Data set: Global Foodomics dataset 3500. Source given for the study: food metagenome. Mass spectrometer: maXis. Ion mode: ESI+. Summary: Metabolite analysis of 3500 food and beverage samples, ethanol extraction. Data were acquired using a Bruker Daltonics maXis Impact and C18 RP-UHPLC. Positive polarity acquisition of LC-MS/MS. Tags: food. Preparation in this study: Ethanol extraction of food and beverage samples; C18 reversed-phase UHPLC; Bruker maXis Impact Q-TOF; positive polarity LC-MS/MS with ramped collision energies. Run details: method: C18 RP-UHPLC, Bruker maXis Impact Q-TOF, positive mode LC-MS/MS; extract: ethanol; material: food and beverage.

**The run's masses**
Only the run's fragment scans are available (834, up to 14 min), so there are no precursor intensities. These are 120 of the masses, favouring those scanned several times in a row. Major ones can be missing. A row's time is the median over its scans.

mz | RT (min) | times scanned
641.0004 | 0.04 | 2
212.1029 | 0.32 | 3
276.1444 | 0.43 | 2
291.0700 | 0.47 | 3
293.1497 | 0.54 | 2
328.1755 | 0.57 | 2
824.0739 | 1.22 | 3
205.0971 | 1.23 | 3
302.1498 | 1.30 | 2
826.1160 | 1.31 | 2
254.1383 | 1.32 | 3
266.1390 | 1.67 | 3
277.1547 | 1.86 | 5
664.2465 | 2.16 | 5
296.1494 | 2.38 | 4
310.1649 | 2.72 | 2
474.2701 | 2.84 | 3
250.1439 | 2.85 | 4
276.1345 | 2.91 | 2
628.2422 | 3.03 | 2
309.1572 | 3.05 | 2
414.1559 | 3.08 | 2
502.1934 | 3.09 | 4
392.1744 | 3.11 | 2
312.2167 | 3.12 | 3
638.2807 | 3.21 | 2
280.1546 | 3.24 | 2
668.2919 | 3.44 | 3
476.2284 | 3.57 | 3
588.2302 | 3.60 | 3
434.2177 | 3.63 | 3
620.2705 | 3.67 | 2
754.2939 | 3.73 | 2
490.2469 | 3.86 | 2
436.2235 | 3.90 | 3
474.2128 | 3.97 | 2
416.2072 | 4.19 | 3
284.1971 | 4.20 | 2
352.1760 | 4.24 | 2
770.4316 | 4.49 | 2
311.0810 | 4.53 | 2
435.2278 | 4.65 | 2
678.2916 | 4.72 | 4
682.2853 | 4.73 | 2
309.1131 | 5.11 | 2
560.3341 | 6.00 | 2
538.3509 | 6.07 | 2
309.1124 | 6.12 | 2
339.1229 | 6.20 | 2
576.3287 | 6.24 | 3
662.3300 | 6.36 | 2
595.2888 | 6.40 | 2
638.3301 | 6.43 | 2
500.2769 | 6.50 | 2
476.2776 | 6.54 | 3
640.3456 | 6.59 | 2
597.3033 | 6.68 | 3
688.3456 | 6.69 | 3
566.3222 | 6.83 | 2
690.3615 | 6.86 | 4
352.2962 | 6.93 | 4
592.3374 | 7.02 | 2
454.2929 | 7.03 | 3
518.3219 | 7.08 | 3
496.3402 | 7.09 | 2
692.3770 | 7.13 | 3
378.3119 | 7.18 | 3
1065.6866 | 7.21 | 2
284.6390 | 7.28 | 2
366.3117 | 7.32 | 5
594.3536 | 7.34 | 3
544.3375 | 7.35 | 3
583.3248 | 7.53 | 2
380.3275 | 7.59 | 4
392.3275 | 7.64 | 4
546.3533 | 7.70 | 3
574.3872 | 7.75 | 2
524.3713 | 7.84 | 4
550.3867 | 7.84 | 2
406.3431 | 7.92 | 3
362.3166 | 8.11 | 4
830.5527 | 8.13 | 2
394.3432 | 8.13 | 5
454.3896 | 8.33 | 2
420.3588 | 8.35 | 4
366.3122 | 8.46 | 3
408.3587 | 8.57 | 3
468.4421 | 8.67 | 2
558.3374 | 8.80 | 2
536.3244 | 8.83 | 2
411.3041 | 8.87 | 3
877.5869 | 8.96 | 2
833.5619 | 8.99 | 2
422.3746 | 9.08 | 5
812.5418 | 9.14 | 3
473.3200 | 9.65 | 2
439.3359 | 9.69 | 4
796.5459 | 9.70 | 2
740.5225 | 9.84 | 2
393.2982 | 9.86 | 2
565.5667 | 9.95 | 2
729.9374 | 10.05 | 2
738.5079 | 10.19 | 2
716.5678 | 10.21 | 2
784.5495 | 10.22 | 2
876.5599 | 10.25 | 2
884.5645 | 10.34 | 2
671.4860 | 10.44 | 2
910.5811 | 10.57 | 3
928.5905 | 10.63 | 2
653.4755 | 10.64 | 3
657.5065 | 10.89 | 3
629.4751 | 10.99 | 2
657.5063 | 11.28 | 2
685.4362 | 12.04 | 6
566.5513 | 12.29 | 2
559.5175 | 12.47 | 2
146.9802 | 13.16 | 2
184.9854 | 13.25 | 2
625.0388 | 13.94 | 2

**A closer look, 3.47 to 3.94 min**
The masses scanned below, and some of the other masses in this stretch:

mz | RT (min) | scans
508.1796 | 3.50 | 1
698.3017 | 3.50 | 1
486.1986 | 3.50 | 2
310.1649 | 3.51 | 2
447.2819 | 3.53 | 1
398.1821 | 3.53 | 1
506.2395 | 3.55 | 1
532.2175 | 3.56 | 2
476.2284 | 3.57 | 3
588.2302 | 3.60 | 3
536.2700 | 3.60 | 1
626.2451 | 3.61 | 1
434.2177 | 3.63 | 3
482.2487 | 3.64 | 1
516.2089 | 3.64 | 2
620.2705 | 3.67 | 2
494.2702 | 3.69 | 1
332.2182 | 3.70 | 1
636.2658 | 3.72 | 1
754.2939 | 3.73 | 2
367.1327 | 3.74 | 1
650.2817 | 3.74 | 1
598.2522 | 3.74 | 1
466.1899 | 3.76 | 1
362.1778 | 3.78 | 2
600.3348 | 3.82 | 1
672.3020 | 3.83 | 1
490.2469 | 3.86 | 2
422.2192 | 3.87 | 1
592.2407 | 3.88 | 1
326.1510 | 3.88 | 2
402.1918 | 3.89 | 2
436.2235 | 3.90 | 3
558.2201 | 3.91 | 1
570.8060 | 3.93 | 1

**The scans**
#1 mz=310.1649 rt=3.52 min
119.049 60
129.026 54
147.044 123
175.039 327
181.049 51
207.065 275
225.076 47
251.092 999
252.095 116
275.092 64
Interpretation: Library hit: Sinapine; C16H24NO5; [M]+; COc1cc(C=CC(=O)OCC[N+](C)(C)C)cc(OC)c1O. Belongs to Cinnamic acids and derivatives.
Annotated peaks: 119.049: C8H7O+ (loss of C8H17NO4); 147.044: C9H7O2+ coumaroyl acylium; 207.065: C11H11O4+ (piece *C(=O)C=Cc1cc(OC)c(O)c(OC)c1); 251.092: C13H15O5+ (piece *CCOC(=O)C=Cc1cc(OC)c(O)c(OC)c1)

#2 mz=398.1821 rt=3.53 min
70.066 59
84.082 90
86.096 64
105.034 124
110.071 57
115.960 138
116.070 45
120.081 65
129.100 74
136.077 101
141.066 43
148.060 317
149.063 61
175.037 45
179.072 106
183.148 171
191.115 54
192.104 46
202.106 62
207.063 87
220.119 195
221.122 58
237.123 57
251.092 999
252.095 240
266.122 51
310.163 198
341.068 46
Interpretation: By mass alone: 120.081 C8H10N+, 110.071 C5H8N3+, 86.096 C5H12N+, 70.066 C4H8N+.

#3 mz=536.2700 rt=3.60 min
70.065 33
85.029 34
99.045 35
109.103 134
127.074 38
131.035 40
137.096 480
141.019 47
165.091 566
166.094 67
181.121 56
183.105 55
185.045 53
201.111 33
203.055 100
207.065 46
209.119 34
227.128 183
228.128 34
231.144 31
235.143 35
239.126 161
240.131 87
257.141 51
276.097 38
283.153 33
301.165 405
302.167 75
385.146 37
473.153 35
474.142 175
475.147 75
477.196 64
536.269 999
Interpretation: Neutral losses: C3H9N to 477.196. By mass alone: 165.091 C10H13O2+, 141.019 C6H5O4+, 137.096 C9H13O+, 99.045 C5H7O2+, 70.065 C4H8N+.

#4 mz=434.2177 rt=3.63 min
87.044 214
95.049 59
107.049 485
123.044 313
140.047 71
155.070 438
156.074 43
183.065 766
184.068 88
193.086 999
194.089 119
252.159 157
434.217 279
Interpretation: By mass alone: 155.070 C8H11O3+, 123.044 C7H7O2+, 107.049 C7H7O+, 95.049 C6H7O+, 87.044 C4H7O2+.

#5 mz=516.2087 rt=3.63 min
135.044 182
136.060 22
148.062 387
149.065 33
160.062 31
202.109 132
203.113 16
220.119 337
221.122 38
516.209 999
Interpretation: By mass alone: 160.062 C7H6N5+, 148.062 C6H6N5+.

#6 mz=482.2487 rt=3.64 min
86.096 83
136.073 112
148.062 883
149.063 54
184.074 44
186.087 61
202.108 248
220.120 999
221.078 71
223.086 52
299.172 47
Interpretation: By mass alone: 148.062 C6H6N5+, 86.096 C5H12N+.

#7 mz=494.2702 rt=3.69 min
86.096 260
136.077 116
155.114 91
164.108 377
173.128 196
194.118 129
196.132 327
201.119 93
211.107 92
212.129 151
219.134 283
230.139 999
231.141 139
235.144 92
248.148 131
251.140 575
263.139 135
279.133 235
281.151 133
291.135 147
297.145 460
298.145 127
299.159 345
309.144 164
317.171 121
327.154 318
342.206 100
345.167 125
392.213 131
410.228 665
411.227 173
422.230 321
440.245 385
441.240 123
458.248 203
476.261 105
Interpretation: Neutral losses: 2 H2O to 458.248. By mass alone: 173.128 C8H17N2O2+, 86.096 C5H12N+. Often a marker: 86.096 (leucine or isoleucine immonium); isomers are possible.

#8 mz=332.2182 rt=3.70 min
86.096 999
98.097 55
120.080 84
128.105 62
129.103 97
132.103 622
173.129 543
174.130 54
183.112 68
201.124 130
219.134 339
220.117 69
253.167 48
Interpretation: Likely formula C15H29N3O5 ([M+H]+, ion C15H30N3O5+).
Annotated peaks: 86.096: C5H12N+; 98.097: C6H12N+; 120.080: C8H10N+; 129.103: C6H13N2O+; 132.103: C6H14NO2+; 173.129: C8H17N2O2+ (loss of C7H13NO3); 183.112: C9H15N2O2+ (loss of C6H15NO3); 201.124: C9H17N2O3+ (loss of C6H13NO2); 219.134: C9H19N2O4+ (loss of C6H11NO); 220.117: C9H18NO5+ (loss of C6H12N2)
Structure candidates for C15H29N3O5 [M+H]+, most likely first: Ile-Ser-Ile, CCC(C)C(N)C(=O)NC(CO)C(=O)NC(C(=O)O)C(C)CC (0.11); Leu-Ser-Leu, CC(C)CC(N)C(=O)NC(CO)C(=O)NC(CC(C)C)C(=O)O (0.06); Ile-Ser-Leu, CCC(C)C(N)C(=O)NC(CO)C(=O)NC(CC(C)C)C(=O)O (0.04); Leu-Ser-Ile, CCC(C)C(NC(=O)C(CO)NC(=O)C(N)CC(C)C)C(=O)O (0.04); none of these (0.75)

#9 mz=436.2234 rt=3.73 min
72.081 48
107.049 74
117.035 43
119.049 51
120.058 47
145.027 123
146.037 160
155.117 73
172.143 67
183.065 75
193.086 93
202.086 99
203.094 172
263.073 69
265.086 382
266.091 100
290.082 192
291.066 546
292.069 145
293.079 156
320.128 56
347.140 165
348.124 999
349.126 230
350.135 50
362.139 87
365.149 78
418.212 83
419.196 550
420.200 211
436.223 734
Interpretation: Likely formula C25H29N3O4 ([M+H]+, ion C25H30N3O4+).
Annotated peaks: 72.081: C4H10N+; 107.049: C7H7O+; 119.049: C8H7O+; 146.037: C9H6O2+•; 155.117: C8H15N2O+; 172.143: C8H18N3O+; 183.065: C9H11O4+; 193.086: C11H13O3+; 202.086: C12H12NO2+; 203.094: C12H13NO2+•; 265.086: C17H13O3+ (loss of C8H17N3O); 290.082: C18H12NO3+ (loss of C7H18N2O); 291.066: C18H11O4+ (loss of C7H19N3); 293.079: C16H11N3O3+•; 320.128: C20H18NO3+ (loss of C5H12N2O); 347.140: C21H19N2O3+ (loss of C4H11NO); 348.124: C21H18NO4+ (loss of C4H12N2); 362.139: C22H20NO4+ (loss of C3H10N2); 365.149: C21H21N2O4+ (loss of C4H9N); 418.212: C25H28N3O3+ (loss of H2O); 419.196: C25H27N2O4+ (loss of NH3); 436.223: C25H30N3O4+ (precursor)
Structure candidates for C25H29N3O4 [M+H]+, most likely first: Cadabicine, O=C1C=Cc2ccc(O)c(c2)Oc2ccc(cc2)C=CC(=O)NCCCNCCCCN1 (0.28); O=C1C=Cc2ccc(cc2)Oc2cc(ccc2O)C=CC(=O)NCCCNCCCCN1 (in silico) (0.08); none of these (0.64)

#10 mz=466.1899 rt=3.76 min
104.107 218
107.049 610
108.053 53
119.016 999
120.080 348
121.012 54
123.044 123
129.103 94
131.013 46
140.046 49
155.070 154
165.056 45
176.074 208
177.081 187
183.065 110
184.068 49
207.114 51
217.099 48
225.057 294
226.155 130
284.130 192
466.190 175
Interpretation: By mass alone: 123.044 C7H7O2+, 104.107 C5H14NO+. Often a marker: 104.107 (choline); isomers are possible.

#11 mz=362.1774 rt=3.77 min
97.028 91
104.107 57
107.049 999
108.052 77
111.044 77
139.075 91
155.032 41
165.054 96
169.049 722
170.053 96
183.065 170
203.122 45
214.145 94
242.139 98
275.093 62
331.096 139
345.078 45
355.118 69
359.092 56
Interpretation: By mass alone: 111.044 C6H7O2+, 107.049 C7H7O+, 104.107 C5H14NO+, 97.028 C5H5O2+.

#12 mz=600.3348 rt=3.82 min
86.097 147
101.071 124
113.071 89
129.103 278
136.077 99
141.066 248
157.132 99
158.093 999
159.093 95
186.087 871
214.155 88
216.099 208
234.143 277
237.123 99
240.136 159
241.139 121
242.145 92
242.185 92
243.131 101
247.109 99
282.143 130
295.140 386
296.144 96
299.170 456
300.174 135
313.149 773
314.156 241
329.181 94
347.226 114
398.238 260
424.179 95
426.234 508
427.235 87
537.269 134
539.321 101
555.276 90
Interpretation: Best ion formula, uncertain: C26H46N7O9+. The call may need more than this one scan.
Annotated peaks: 86.097: C5H12N+; 101.071: C4H9N2O+; 113.071: C5H9N2O+; 129.103: C6H13N2O+; 141.066: C6H9N2O2+; 158.093: C6H12N3O2+; 186.087: C7H12N3O3+; 214.155: C10H20N3O2+; 216.099: C9H10N7+; 237.123: C12H17N2O3+; 240.136: C13H20O4+•; 241.139: C8H21N2O6+; 242.185: C12H24N3O2+; 295.140: C13H19N4O4+; 299.170: C12H27O8+; 313.149: C12H25O9+; 398.238: C17H36NO9+; 424.179: C13H26N7O9+ (loss of C13H20); 426.234: C19H32N5O6+ (loss of C7H14N2O3); 555.276: C24H39N6O9+ (loss of C2H7N)

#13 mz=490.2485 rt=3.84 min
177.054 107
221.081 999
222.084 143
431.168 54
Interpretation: No annotation.

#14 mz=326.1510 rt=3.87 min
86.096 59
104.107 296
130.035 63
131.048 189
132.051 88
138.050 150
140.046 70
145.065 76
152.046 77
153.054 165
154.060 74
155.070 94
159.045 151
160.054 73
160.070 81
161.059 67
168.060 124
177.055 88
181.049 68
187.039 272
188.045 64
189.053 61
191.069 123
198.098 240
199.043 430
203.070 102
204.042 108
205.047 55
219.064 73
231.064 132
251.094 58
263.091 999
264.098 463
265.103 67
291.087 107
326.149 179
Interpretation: By mass alone: 155.070 C8H11O3+, 153.054 C8H9O3+, 104.107 C5H14NO+, 86.096 C5H12N+. Often a marker: 104.107 (choline); isomers are possible.

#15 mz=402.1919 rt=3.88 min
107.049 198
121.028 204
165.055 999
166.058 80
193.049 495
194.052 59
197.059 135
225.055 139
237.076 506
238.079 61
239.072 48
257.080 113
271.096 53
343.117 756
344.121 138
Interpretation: Best ion formula, uncertain: C22H28NO6+.
Annotated peaks: 107.049: C7H7O+; 121.028: C7H5O2+; 165.055: C9H9O3+; 193.049: C10H9O4+; 197.059: C13H9O2+; 225.055: C14H9O3+ (loss of C8H19NO3); 237.076: C12H13O5+ (loss of C10H15NO); 257.080: C15H13O4+ (loss of C7H15NO2); 271.096: C16H15O4+ (loss of C6H13NO2); 343.117: C19H19O6+ (loss of C3H9N)

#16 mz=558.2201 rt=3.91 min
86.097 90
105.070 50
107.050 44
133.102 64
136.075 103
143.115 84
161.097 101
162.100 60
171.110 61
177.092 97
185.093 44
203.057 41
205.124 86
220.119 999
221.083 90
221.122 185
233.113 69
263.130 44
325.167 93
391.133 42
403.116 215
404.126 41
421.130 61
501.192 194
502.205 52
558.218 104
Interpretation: By mass alone: 136.075 C8H10NO+, 105.070 C8H9+.

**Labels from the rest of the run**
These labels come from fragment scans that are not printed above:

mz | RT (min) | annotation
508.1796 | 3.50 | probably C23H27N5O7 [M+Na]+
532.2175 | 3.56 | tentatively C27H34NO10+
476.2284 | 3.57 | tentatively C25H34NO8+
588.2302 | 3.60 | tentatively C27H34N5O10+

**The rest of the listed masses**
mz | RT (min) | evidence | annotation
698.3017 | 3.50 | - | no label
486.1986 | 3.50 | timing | probably [M+H]+ of the molecule that gives 508.1796 (C23H27N5O7)
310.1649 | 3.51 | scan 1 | putatively Sinapine, C16H24NO5 [M]+
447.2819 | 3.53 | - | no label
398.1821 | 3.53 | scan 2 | no label
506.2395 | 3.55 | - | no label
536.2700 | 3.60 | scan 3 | no label
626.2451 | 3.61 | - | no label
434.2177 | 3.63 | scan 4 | no label
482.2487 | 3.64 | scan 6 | no label
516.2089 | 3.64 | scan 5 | no label
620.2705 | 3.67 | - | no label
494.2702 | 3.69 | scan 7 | no label
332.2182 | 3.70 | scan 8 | probably C15H29N3O5 [M+H]+
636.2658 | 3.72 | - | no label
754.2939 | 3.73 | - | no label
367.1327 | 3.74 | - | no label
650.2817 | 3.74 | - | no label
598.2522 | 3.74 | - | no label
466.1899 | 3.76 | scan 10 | no label
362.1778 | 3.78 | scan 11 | no label
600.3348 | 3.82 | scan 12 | tentatively C26H46N7O9+
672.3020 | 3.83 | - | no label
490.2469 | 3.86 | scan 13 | no label
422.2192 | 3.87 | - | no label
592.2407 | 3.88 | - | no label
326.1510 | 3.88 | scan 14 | no label
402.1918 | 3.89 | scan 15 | tentatively C22H28NO6+
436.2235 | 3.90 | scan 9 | probably C25H29N3O4 [M+H]+
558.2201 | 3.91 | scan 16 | no label
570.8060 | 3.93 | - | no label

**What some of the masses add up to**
- At 3.50 min, 2 masses probably come from one molecule, C23H27N5O7: 508.1796 [M+Na]+ and 486.1986 [M+H]+.